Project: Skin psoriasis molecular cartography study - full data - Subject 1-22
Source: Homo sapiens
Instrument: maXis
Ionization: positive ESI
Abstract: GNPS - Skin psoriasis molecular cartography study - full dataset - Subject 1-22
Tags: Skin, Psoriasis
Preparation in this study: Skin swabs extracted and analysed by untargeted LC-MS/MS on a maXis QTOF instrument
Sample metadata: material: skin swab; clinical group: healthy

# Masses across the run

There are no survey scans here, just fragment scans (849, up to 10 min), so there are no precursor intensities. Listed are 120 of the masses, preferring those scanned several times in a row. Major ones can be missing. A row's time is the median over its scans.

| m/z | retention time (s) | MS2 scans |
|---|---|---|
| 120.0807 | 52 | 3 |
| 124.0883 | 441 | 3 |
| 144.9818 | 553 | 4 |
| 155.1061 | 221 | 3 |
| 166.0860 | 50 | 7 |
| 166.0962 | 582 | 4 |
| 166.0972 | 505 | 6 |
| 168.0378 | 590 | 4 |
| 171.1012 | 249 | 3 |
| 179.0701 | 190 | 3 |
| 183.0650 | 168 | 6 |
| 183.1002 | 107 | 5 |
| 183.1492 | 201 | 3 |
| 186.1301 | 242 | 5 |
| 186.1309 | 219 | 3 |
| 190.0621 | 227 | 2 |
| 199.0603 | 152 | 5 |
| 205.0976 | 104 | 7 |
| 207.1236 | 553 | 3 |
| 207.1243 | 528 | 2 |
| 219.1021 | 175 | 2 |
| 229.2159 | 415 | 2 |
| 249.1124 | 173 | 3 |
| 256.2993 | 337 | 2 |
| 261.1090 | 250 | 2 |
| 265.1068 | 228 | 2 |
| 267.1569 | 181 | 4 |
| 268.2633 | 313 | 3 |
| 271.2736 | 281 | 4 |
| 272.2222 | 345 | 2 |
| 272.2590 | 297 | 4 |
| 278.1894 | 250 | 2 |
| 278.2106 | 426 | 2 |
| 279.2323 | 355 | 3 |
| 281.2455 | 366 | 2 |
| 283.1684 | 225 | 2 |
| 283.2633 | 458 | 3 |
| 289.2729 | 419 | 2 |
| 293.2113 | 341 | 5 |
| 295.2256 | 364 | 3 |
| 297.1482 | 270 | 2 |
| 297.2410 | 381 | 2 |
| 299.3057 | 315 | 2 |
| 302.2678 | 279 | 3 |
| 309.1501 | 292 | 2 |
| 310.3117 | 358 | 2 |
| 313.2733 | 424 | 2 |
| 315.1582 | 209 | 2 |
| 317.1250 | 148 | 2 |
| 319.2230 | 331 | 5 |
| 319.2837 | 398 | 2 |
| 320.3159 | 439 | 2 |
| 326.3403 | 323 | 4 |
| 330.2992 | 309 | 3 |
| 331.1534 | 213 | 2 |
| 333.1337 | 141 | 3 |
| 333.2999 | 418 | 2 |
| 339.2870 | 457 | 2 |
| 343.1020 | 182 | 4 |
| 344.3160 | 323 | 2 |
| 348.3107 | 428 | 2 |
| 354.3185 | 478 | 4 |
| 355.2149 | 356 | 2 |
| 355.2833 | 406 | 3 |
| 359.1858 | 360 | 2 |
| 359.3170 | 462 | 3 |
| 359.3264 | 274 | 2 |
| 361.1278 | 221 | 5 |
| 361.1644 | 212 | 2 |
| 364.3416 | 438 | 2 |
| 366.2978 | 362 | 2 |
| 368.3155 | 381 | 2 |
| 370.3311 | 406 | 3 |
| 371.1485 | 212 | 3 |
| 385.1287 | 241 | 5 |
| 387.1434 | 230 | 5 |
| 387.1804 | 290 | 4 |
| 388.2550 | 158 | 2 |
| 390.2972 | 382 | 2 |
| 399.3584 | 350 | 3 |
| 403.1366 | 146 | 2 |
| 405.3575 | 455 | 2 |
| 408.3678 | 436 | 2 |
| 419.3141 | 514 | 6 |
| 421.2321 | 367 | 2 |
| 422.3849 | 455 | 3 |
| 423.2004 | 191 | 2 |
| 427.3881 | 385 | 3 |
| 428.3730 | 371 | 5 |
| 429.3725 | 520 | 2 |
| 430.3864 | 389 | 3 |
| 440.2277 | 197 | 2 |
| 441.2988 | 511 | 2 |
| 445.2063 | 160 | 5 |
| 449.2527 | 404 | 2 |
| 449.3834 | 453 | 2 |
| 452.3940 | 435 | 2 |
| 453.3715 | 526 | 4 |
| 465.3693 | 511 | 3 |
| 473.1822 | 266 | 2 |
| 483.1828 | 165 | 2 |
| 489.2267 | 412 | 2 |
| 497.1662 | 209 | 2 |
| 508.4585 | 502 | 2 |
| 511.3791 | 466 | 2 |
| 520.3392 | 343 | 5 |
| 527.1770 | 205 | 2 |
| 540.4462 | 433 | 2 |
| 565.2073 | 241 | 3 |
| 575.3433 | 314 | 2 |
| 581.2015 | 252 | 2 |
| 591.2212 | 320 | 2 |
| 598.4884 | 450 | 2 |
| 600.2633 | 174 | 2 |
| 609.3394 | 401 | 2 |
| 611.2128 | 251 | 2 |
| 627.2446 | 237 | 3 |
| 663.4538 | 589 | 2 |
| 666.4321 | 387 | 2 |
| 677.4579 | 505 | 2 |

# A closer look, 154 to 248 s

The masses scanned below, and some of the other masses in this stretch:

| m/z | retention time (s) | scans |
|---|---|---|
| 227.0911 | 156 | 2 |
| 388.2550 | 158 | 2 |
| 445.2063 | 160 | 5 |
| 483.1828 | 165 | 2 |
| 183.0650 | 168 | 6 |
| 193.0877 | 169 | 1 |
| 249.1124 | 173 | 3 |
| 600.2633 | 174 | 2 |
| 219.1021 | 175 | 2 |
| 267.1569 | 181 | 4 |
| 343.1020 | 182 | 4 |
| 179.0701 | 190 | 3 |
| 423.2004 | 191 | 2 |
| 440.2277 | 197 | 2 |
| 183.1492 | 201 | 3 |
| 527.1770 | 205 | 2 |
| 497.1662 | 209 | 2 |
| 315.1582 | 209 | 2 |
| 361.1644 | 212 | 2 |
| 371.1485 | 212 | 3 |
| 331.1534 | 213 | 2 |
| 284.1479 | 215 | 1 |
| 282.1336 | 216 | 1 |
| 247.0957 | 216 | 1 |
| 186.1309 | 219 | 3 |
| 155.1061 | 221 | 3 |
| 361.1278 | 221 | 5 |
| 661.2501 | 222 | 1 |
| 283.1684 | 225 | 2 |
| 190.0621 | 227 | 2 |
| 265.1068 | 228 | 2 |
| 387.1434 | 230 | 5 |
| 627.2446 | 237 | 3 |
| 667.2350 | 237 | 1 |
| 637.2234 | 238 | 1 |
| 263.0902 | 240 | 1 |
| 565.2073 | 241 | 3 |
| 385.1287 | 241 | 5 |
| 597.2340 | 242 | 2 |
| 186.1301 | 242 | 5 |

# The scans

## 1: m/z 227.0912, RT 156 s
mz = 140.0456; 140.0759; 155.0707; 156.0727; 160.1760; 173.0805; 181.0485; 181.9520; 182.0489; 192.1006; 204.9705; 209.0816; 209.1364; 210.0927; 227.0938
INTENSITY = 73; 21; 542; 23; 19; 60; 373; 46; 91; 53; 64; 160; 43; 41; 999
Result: Likely calcium adduct ion: CaC5H19N2O5+.

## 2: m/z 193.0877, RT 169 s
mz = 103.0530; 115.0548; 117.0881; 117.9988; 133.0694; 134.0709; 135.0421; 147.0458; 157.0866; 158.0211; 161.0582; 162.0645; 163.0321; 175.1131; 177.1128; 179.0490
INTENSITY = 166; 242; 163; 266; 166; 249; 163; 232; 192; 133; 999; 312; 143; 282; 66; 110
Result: Losses from the precursor: C2H6O to 147.0458. By mass alone: 115.0548 C9H7+.

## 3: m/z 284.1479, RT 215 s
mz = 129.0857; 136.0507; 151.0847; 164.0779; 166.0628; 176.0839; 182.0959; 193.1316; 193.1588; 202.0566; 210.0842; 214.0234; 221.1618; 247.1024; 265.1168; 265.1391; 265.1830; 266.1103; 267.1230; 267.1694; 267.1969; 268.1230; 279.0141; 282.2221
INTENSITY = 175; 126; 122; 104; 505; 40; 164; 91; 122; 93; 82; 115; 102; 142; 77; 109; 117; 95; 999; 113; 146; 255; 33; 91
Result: Tentative formulas, best first: C14H22NO5+ 0.63. If right, neutral C14H18O5, [M+NH4]+. If C14H22NO5+: assigned product ions: 267.1230 C14H19O5+, 193.1588 C13H21O+, 182.0959 C13H12N+.

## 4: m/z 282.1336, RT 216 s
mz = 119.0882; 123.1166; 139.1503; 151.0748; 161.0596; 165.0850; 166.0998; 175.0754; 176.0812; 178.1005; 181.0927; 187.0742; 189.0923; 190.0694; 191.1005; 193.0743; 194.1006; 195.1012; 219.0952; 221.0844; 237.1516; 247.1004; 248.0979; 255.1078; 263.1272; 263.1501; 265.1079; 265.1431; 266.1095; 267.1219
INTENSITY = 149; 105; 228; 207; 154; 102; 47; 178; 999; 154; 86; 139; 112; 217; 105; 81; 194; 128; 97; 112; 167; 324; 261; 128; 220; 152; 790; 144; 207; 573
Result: Tentative composition C14H20NO5+.

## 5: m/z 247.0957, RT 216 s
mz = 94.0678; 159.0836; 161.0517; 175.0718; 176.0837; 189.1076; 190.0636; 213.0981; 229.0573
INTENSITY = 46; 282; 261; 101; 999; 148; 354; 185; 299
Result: Tentative composition C14H15O4+.
Ranked candidates for C14H16O5 [M+H-H2O]+: Infectopyrone, COc1cc(C(C)=CC(C)=CC(=O)O)oc(=O)c1C: 0.14 | something else: 0.86
Fragment ions: 176.0837 C11H12O2+• | 190.0636 C11H10O3+•

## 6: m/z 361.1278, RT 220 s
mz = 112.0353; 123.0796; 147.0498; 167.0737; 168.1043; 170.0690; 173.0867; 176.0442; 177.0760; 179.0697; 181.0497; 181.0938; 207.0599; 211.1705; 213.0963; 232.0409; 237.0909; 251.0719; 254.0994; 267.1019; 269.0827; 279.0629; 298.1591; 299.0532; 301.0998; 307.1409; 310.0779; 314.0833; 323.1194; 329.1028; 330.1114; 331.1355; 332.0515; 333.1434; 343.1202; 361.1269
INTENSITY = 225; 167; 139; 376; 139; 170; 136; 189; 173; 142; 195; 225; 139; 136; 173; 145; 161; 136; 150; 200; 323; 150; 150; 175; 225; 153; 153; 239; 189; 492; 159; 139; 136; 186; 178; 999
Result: Likely formula C19H20O7 ([M+H]+, ion C19H21O7+).

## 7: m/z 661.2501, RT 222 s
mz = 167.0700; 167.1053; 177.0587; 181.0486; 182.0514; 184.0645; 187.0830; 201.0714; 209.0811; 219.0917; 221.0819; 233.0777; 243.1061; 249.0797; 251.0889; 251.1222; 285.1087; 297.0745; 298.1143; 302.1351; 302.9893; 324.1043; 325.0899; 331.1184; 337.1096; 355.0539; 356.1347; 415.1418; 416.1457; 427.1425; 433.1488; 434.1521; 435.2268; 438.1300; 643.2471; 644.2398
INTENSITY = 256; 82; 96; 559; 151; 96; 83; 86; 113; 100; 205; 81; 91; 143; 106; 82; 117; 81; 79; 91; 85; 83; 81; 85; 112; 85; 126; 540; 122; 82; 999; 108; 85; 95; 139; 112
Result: Tentative composition C33H41O14+.
Fragment ions: 167.0700 C9H11O3+ | 167.1053 C10H15O2+ | 181.0486 C9H9O4+ | 209.0811 C11H13O4+ | 221.0819 C12H13O4+ | 243.1061 C8H19O8+ | 297.0745 C17H13O5+ | 325.0899 C15H17O8+ | 331.1184 C18H19O6+ | 415.1418 C15H27O13+ | 427.1425 C16H27O13+ | 433.1488 C22H25O9+

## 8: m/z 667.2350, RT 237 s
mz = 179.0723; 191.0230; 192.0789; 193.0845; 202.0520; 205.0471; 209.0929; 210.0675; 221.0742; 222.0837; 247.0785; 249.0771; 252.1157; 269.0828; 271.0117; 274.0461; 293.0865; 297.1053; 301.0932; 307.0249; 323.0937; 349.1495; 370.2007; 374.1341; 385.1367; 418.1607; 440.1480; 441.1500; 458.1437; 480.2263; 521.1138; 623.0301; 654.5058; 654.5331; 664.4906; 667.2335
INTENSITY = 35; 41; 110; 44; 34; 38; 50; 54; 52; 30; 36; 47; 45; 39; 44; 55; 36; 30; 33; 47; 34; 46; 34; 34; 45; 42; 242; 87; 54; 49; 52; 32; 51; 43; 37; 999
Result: Tentative composition C33H40NaO13+.
Ranked candidates for C33H40O13 [M+Na]+: COc1cc(C2OCC3C(c4cc(OC)c(OC(CO)C(O)c5ccc(OC)c(O)c5OC)c(OC)c4)OCC23)cc(OC)c1O: 0.15 | COc1cc(C(O)C(CO)Oc2c(OC)cc(C3OCC4C(c5cc(OC)c(O)c(OC)c5)OCC34)cc2OC)cc(OC)c1O: 0.05 | something else: 0.80
Fragment ions: 192.0789 C11H12O3+• | 205.0471 C9H10NaO4+ | 209.0929 C13H14NaO+ | 210.0675 C14H10O2+• | 247.0785 C8H16NaO7+ | 249.0771 C13H13O5+ | 252.1157 C17H16O2+• | 293.0865 C11H17O9+ | 301.0932 C13H17O8+ | 323.0937 C10H20NaO10+ | 349.1495 C15H25O9+ | 370.2007 C19H30O7+• | 385.1367 C14H25O12+ | 458.1437 C20H26O12+• | 667.2335 C33H40NaO13+ (precursor)

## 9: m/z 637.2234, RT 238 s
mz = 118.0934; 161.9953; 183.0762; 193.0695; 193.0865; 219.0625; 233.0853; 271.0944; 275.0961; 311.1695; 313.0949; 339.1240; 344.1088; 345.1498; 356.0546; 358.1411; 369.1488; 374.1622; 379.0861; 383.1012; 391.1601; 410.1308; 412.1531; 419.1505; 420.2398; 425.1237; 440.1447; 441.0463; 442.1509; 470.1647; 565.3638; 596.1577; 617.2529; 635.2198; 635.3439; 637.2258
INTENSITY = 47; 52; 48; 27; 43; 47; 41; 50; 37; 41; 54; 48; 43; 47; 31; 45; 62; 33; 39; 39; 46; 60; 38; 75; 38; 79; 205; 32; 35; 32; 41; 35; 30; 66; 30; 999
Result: Tentative composition C32H38NaO12+.
Ranked candidates for C32H38O12 [M+Na]+: buddlenol C, COc1cc(C(O)C(CO)Oc2c(OC)cc(C3OCC4C(c5cc(OC)c(O)c(OC)c5)OCC34)cc2OC)ccc1O: 0.15 | COc1ccc(C(O)C(CO)Oc2c(OC)cc(C3OCC4C(c5cc(OC)c(O)c(OC)c5)OCC34)cc2OC)cc1O: 0.07 | COc1cc(C(O)C(CO)Oc2c(OC)cc(C3OC(c4cc(OC)c(O)c(OC)c4)C4COCC34)cc2OC)ccc1O: 0.06 | COc1cc(C2OCC3C(c4cc(OC)c(OC(CO)C(O)c5cccc(O)c5OC)c(OC)c4)OCC23)cc(OC)c1O: 0.04 | something else: 0.68
Fragment ions: 193.0695 C7H13O6+ | 193.0865 C11H13O3+ | 219.0625 C10H12NaO4+ | 275.0961 C8H19O10+ | 311.1695 C13H27O8+ | 356.0546 C18H12O8+• | 410.1308 C21H23NaO7+• | 420.2398 C29H33NaO+• | 425.1237 C23H21O8+ | 441.0463 C21H13O11+

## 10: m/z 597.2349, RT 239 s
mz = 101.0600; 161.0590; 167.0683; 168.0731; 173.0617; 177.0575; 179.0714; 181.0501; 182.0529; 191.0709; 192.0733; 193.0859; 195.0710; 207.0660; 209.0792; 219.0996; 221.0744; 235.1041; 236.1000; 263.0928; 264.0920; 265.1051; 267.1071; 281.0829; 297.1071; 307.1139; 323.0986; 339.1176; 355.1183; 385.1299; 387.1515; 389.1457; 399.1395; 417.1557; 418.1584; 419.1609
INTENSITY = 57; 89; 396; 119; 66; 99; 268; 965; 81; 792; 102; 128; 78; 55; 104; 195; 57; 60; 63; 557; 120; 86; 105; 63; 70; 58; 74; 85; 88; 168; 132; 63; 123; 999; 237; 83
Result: Tentative composition C32H37O11+.
Fragment ions: 101.0600 C5H9O2+ | 161.0590 C10H9O2+ | 179.0714 C10H11O3+ | 181.0501 C9H9O4+ | 191.0709 C11H11O3+ | 193.0859 C11H13O3+ | 207.0660 C11H11O4+ | 209.0792 C11H13O4+ | 219.0996 C13H15O3+ | 263.0928 C14H15O5+ | 264.0920 C21H12+• | 265.1051 C14H17O5+ | 267.1071 C10H19O8+ | 307.1139 C23H15O+ | 323.0986 C12H19O10+ | 355.1183 C20H19O6+ | 385.1299 C21H21O7+ | 389.1457 C17H25O10+ | 417.1557 C22H25O8+

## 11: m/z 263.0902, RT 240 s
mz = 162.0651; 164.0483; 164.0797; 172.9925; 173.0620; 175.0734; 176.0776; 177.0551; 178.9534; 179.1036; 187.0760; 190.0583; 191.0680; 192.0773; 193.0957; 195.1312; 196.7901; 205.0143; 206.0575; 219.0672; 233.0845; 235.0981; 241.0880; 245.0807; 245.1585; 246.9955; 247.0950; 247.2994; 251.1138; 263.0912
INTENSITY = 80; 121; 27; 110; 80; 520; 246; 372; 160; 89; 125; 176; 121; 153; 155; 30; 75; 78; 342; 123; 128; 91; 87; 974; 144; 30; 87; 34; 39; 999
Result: Tentative composition C14H15O5+.

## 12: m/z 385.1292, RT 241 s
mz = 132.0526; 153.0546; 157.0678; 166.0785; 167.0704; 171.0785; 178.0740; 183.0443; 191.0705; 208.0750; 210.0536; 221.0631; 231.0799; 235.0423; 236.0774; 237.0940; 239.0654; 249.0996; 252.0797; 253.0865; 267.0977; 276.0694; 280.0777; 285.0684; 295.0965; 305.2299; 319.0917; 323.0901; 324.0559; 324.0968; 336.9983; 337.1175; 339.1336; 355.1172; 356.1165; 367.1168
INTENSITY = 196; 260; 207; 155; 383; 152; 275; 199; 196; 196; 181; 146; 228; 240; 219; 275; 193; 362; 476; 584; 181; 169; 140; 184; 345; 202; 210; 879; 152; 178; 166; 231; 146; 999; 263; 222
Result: Tentative composition C21H21O7+. A better scan would help confirm this.

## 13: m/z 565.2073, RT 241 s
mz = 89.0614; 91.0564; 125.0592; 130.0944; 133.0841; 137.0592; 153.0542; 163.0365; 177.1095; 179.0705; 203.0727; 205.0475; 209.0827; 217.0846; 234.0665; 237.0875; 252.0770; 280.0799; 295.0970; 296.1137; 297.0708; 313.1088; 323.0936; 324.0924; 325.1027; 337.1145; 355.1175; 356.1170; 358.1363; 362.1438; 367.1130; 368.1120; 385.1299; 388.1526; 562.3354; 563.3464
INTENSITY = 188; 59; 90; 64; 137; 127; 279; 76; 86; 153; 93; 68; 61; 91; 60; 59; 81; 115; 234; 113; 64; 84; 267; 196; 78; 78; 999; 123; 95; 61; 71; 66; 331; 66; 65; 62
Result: Tentative composition C31H33O10+.
Ranked candidates for C31H34O11 [M+H-H2O]+: buddlenol A, COc1cc(C(O)C(CO)Oc2c(OC)cc(C3Oc4c(OC)cc(C=CC=O)cc4C3CO)cc2OC)ccc1O: 0.38 | something else: 0.62
Fragment ions: 125.0592 C7H9O2+ | 137.0592 C8H9O2+ | 153.0542 C8H9O3+ | 179.0705 C10H11O3+ | 217.0846 C13H13O3+ | 295.0970 C18H15O4+ | 313.1088 C18H17O5+ | 323.0936 C19H15O5+ | 337.1145 C13H21O10+ | 355.1175 C20H19O6+ | 385.1299 C21H21O7+

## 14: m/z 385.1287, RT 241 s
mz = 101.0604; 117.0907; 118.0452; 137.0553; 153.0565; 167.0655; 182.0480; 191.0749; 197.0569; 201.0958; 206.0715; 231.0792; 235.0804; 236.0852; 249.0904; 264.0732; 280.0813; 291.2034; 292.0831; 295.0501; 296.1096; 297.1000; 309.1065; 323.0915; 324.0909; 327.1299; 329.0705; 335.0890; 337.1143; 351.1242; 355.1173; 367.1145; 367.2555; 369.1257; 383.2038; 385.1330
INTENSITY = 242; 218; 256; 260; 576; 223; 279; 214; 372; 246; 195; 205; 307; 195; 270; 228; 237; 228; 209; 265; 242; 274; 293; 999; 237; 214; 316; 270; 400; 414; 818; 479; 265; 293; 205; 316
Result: Tentative composition C21H21O7+. A better scan would help confirm this. Some main peaks are unassigned, so the spectrum may be mixed.

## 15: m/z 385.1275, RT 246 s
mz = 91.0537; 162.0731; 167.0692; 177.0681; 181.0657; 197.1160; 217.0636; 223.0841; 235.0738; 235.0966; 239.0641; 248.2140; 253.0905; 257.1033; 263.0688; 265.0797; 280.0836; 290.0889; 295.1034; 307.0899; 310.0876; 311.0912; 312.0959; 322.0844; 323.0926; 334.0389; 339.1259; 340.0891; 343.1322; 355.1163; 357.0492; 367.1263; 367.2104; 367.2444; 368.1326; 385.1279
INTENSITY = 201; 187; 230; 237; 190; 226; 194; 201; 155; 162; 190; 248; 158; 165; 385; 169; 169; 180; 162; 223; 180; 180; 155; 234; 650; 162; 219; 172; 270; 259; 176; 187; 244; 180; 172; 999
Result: Tentative composition C21H21O7+.

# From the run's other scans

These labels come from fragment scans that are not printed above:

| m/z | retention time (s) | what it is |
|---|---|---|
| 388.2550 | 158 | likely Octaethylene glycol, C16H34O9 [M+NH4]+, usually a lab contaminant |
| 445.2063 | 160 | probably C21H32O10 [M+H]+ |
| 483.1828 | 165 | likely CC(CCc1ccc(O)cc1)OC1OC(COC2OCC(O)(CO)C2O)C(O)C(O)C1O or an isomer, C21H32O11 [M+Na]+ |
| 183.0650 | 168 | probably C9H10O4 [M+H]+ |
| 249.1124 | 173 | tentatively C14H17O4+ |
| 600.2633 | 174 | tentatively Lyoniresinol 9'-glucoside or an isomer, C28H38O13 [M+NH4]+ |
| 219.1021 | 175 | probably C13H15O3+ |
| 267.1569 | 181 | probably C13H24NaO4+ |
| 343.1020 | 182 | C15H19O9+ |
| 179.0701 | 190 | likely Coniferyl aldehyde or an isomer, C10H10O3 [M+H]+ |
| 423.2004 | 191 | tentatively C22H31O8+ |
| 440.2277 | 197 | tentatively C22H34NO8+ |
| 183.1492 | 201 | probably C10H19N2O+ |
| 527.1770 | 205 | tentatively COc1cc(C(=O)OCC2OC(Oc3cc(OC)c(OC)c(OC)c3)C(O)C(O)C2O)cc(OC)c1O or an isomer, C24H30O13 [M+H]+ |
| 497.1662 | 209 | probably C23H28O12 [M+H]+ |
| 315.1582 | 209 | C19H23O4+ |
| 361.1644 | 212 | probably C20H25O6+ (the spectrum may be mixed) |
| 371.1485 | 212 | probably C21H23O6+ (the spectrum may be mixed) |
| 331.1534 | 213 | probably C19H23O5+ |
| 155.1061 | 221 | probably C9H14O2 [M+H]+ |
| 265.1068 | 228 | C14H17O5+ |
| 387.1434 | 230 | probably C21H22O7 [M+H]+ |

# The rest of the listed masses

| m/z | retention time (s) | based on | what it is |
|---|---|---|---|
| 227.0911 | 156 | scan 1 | probably a calcium adduct ion |
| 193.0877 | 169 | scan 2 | unlabelled |
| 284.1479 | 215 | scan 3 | unlabelled |
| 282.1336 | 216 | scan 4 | tentatively C14H20NO5+ |
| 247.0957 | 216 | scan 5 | tentatively C14H15O4+ |
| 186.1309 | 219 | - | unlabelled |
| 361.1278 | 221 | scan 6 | probably C19H20O7 [M+H]+ |
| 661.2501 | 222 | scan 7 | tentatively C33H41O14+ |
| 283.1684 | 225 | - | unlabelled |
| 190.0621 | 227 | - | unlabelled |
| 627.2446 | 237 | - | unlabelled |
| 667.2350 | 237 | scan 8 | tentatively C33H40NaO13+ |
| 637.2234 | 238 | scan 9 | tentatively C32H38NaO12+ |
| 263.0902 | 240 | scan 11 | tentatively C14H15O5+ |
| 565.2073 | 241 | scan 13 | tentatively C31H33O10+ |
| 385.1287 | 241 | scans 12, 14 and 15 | tentatively C21H21O7+ |
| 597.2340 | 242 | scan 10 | tentatively C32H37O11+ |
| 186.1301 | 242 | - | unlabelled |